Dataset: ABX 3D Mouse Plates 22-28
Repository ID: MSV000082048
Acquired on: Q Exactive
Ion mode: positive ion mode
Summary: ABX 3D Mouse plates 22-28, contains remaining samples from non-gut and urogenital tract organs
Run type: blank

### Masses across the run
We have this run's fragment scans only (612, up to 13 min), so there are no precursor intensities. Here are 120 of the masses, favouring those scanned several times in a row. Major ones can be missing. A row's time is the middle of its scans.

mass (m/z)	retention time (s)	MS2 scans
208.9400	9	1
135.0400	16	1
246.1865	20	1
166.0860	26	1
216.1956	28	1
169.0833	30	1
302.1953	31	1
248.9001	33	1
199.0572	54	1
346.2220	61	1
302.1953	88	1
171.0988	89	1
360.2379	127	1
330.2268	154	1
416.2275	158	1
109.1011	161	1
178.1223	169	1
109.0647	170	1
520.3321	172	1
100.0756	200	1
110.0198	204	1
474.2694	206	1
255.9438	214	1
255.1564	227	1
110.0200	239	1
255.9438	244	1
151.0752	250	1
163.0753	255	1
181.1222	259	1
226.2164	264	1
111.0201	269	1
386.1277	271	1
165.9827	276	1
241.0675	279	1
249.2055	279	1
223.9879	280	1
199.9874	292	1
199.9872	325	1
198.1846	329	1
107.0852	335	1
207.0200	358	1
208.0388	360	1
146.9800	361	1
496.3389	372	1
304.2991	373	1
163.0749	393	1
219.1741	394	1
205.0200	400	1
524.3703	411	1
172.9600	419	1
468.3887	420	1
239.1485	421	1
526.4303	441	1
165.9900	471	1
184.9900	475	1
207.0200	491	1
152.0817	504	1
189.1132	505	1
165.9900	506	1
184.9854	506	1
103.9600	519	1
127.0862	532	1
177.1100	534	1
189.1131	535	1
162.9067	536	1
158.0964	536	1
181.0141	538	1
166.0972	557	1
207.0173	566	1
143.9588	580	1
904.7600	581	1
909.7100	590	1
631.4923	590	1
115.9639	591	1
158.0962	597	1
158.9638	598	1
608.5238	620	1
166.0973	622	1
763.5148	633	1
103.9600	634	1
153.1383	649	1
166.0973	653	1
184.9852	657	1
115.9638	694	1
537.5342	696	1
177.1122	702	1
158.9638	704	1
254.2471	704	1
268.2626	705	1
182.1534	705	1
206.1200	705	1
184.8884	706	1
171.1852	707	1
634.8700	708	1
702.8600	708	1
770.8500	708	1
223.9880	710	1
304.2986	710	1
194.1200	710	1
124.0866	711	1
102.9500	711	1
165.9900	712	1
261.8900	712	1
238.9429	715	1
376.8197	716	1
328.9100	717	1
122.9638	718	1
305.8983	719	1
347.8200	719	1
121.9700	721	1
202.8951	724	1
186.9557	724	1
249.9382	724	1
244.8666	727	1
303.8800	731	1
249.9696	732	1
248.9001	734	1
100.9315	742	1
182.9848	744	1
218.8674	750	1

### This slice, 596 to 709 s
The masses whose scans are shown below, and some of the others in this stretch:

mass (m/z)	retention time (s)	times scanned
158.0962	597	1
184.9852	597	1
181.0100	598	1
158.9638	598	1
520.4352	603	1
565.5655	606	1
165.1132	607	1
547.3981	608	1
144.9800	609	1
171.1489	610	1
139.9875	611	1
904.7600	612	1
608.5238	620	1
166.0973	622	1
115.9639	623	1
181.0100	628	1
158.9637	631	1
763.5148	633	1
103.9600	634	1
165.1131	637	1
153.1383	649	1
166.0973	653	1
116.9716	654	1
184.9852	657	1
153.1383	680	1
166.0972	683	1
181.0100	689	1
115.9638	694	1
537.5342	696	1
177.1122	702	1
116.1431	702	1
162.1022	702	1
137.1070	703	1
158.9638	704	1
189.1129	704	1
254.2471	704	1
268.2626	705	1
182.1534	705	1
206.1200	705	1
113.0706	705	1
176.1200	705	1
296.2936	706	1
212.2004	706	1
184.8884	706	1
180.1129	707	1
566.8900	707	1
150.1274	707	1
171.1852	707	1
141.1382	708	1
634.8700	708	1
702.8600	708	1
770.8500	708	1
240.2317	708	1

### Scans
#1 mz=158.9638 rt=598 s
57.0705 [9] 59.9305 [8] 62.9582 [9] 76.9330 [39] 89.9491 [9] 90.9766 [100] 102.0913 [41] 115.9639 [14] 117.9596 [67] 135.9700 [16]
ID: Reads as salt cluster ion.

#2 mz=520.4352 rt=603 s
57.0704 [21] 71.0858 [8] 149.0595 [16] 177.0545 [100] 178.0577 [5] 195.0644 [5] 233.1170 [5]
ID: C32H58NO4+; most likely C32H54O4 as [M+NH4]+. No structure assigned.
Fragment ions:
57.0704 C4H9+
71.0858 C5H11+
149.0595 C9H9O2+
177.0545 C10H9O3+
195.0644 C10H11O4+
233.1170 C14H17O3+

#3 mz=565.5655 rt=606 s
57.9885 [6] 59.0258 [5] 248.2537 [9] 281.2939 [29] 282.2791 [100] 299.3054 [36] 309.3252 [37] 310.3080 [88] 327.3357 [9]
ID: [M+H]+ of C36H72N2O2; probably N-[2-(hexadecanoylamino)ethyl]octadecanamide, CCCCCCCCCCCCCCCCCC(=O)NCCNC(=O)CCCCCCCCCCCCCCC or a near isomer. Likely class: Fatty Acyls.
Fragment ions:
281.2939 C18H37N2+
282.2791 C18H36NO+
299.3054 C18H39N2O+
309.3252 C20H41N2+
327.3357 C20H43N2O+

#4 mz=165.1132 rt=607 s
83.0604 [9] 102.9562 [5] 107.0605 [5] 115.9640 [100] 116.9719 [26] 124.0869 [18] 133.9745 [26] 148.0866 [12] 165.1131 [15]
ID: Ion formula probably C8H13N4+. This scan alone may not settle the call. Some main peaks are unassigned, so the spectrum may be mixed.

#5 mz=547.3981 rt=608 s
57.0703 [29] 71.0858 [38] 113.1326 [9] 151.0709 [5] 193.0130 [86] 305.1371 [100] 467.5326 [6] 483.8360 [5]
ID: C33H55O6+; most likely C33H54O6 as [M+H]+. No structure assigned. Likely class: Benzene and substituted derivatives.
Fragment ions:
57.0703 C4H9+
71.0858 C5H11+
113.1326 C8H17+
193.0130 C9H5O5+
305.1371 C17H21O5+

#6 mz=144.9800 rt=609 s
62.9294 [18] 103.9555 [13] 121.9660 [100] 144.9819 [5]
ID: Reads as inorganic or metal-containing ion.

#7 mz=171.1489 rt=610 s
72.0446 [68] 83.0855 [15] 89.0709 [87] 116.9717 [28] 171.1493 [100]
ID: C9H19N2O+; most likely C9H18N2O as [M+H]+. No structure assigned.
Structure candidates for C9H18N2O [M+H]+, most likely first:
3-Cyclohexyl-1,1-dimethylurea, CN(C)C(=O)NC1CCCCC1 (42%)
other (58%)
Fragment ions:
72.0446 C3H6NO+ (C6H13N lost)
83.0855 C6H11+ (C3H8N2O lost)
89.0709 C3H9N2O+ (C6H10 lost)
171.1493 C9H19N2O+ (precursor)

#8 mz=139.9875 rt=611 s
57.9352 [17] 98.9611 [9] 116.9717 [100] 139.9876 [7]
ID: Reads as inorganic or metal-containing ion.

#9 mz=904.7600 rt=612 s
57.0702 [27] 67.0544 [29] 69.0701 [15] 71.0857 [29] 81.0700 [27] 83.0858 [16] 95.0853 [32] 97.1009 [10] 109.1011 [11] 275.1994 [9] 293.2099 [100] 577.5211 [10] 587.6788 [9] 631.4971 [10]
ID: Ion formula probably C55H102NO8+.
Fragment ions:
57.0702 C4H9+
67.0544 C5H7+
69.0701 C5H9+
71.0857 C5H11+
81.0700 C6H9+
83.0858 C6H11+
95.0853 C7H11+
97.1009 C7H13+
109.1011 C8H13+
275.1994 C18H27O2+
293.2099 C18H29O3+
577.5211 C37H69O4+

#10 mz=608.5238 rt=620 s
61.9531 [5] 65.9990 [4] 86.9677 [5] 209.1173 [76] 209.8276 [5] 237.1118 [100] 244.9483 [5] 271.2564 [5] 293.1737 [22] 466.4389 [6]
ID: Ion formula probably C37H70NO5+.
Fragment ions:
209.1173 C12H17O3+
237.1118 C13H17O4+
293.1737 C17H25O4+

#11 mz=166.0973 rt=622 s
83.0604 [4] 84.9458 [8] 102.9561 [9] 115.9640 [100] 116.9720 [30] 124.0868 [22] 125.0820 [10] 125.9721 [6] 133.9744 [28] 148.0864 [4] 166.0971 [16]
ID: The ion is C8H12N3O+. This scan alone may not settle the call. Some main peaks are unassigned, so the spectrum may be mixed.

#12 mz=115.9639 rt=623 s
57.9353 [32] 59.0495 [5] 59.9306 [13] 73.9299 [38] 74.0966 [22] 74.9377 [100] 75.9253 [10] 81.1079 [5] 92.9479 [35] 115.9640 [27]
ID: Reads as inorganic or metal-containing ion.

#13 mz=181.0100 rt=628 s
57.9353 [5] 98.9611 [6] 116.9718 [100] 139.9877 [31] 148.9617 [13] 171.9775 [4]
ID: Reads as inorganic or metal-containing ion.

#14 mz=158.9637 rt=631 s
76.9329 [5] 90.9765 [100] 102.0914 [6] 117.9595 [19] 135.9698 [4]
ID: Reads as salt cluster ion.

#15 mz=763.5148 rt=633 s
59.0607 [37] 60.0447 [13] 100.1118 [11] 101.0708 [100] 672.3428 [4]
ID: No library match. No confident formula.

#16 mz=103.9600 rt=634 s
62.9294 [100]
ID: Reads as inorganic or metal-containing ion. This scan alone may not settle the call.

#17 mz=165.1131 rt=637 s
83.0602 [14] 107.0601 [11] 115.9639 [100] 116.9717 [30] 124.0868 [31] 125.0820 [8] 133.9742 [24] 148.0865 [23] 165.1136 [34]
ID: Ion formula probably C8H13N4+. This scan alone may not settle the call. Some main peaks are unassigned, so the spectrum may be mixed.

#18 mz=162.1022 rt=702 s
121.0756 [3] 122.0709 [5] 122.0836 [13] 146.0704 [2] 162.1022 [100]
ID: The ion is C9H12N3+.
Fragment ions:
121.0756 C7H9N2+ (C2H3N lost)
122.0709 C6H8N3+ (C3H4 lost)
122.0836 C7H10N2+•
146.0704 C8H8N3+ (CH4 lost)
162.1022 C9H12N3+ (precursor)

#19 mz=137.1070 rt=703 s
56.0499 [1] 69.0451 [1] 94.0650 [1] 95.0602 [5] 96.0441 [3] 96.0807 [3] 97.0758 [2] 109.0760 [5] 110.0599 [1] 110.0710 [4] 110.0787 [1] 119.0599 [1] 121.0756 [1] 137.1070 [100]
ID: The ion is C8H13N2+.
Fragment ions:
56.0499 C3H6N+ (C5H7N lost)
69.0451 C3H5N2+ (C5H8 lost)
94.0650 C6H8N+ (C2H5N lost)
95.0602 C5H7N2+ (C3H6 lost)
96.0807 C6H10N+ (C2H3N lost)
97.0758 C5H9N2+ (C3H4 lost)
109.0760 C6H9N2+ (C2H4 lost)
121.0756 C7H9N2+ (CH4 lost)
137.1070 C8H13N2+ (precursor)

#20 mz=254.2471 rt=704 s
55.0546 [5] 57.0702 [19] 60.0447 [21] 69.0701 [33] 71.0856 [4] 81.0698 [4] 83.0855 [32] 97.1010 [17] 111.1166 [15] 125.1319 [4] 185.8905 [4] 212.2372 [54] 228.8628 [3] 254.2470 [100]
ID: The ion is C16H32NO+.
Fragment ions:
55.0546 C4H7+ (C12H25NO lost)
57.0702 C4H9+ (C12H23NO lost)
60.0447 C2H6NO+ (C14H26 lost)
69.0701 C5H9+ (C11H23NO lost)
71.0856 C5H11+ (C11H21NO lost)
81.0698 C6H9+ (C10H23NO lost)
83.0855 C6H11+ (C10H21NO lost)
97.1010 C7H13+ (C9H19NO lost)
111.1166 C8H15+ (C8H17NO lost)
125.1319 C9H17+ (C7H15NO lost)
212.2372 C14H30N+ (C2H2O lost)
254.2470 C16H32NO+ (precursor)

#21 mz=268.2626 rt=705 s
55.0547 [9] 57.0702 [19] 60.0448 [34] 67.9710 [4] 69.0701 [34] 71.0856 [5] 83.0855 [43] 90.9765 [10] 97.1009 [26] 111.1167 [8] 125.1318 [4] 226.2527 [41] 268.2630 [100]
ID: Ion formula probably C17H34NO+.
Fragment ions:
55.0547 C4H7+
57.0702 C4H9+
60.0448 C2H6NO+
69.0701 C5H9+ (C12H25NO lost)
71.0856 C5H11+ (C12H23NO lost)
83.0855 C6H11+ (C11H23NO lost)
97.1009 C7H13+ (C10H21NO lost)
111.1167 C8H15+ (C9H19NO lost)
125.1318 C9H17+ (C8H17NO lost)
226.2527 C15H32N+ (C2H2O lost)
268.2630 C17H34NO+ (precursor)

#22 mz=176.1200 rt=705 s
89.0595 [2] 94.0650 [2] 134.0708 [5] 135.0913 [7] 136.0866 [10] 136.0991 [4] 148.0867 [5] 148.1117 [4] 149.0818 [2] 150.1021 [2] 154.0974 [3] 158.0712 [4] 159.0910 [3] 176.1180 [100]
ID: The ion is C10H14N3+.
Fragment ions:
94.0650 C6H8N+ (C4H6N2 lost)
134.0708 C7H8N3+ (C3H6 lost)
135.0913 C8H11N2+ (C2H3N lost)
136.0866 C7H10N3+ (C3H4 lost)
136.0991 C8H12N2+•
148.0867 C8H10N3+ (C2H4 lost)
150.1021 C8H12N3+ (C2H2 lost)
159.0910 C10H11N2+ (NH3 lost)
176.1180 C10H14N3+ (precursor)

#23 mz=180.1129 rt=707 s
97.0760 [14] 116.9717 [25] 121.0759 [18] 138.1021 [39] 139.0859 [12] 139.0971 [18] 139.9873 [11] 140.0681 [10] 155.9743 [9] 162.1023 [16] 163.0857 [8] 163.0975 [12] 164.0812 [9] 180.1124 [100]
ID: The ion is C9H14N3O+.
Fragment ions:
97.0760 C5H9N2+ (C4H5NO lost)
121.0759 C7H9N2+ (C2H5NO lost)
138.1021 C7H12N3+ (C2H2O lost)
139.0859 C7H11N2O+ (C2H3N lost)
162.1023 C9H12N3+ (H2O lost)
163.0857 C9H11N2O+ (NH3 lost)
164.0812 C8H10N3O+ (CH4 lost)
180.1124 C9H14N3O+ (precursor)

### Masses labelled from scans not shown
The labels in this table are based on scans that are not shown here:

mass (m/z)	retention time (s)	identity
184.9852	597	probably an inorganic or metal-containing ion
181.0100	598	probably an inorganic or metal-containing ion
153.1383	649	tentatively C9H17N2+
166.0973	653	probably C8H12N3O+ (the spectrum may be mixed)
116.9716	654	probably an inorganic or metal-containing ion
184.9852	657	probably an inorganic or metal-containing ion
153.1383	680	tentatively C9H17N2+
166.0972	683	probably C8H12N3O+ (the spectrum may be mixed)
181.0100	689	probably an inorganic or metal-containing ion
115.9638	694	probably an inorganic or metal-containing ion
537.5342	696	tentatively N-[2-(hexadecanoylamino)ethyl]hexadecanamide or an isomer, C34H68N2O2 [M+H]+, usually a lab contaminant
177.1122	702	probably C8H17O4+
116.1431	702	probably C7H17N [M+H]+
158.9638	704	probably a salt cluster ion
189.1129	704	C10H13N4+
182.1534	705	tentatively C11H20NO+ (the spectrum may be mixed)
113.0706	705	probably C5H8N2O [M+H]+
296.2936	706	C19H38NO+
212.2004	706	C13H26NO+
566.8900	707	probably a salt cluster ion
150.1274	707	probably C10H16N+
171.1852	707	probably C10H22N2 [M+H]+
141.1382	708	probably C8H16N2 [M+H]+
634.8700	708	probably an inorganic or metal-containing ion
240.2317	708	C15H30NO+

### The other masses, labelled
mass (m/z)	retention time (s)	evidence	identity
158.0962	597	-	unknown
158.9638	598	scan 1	probably a salt cluster ion
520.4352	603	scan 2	probably C32H54O4 [M+NH4]+
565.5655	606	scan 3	likely N-[2-(hexadecanoylamino)ethyl]octadecanamide or an isomer, C36H72N2O2 [M+H]+, usually a lab contaminant
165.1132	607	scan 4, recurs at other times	tentatively C8H13N4+ (the spectrum may be mixed) (perhaps background, or a peak's tail)
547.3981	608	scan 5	probably C33H54O6 [M+H]+
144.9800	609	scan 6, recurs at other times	probably an inorganic or metal-containing ion (perhaps background, or a peak's tail)
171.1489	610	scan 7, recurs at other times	probably C9H18N2O [M+H]+ (perhaps background, or a peak's tail)
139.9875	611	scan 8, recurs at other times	probably an inorganic or metal-containing ion (perhaps background, or a peak's tail)
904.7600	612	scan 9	tentatively C55H102NO8+
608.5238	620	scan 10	tentatively C37H70NO5+
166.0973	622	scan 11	probably C8H12N3O+ (the spectrum may be mixed)
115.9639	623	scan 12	probably an inorganic or metal-containing ion
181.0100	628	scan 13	probably an inorganic or metal-containing ion
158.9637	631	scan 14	probably a salt cluster ion
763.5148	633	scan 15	unknown
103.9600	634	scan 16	probably an inorganic or metal-containing ion
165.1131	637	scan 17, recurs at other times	tentatively C8H13N4+ (the spectrum may be mixed) (perhaps background, or a peak's tail)
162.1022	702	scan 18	C9H12N3+
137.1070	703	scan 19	C8H13N2+
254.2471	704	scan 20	C16H32NO+
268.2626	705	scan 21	tentatively C17H34NO+
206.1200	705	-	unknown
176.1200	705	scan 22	C10H14N3+
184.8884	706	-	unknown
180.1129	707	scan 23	C9H14N3O+
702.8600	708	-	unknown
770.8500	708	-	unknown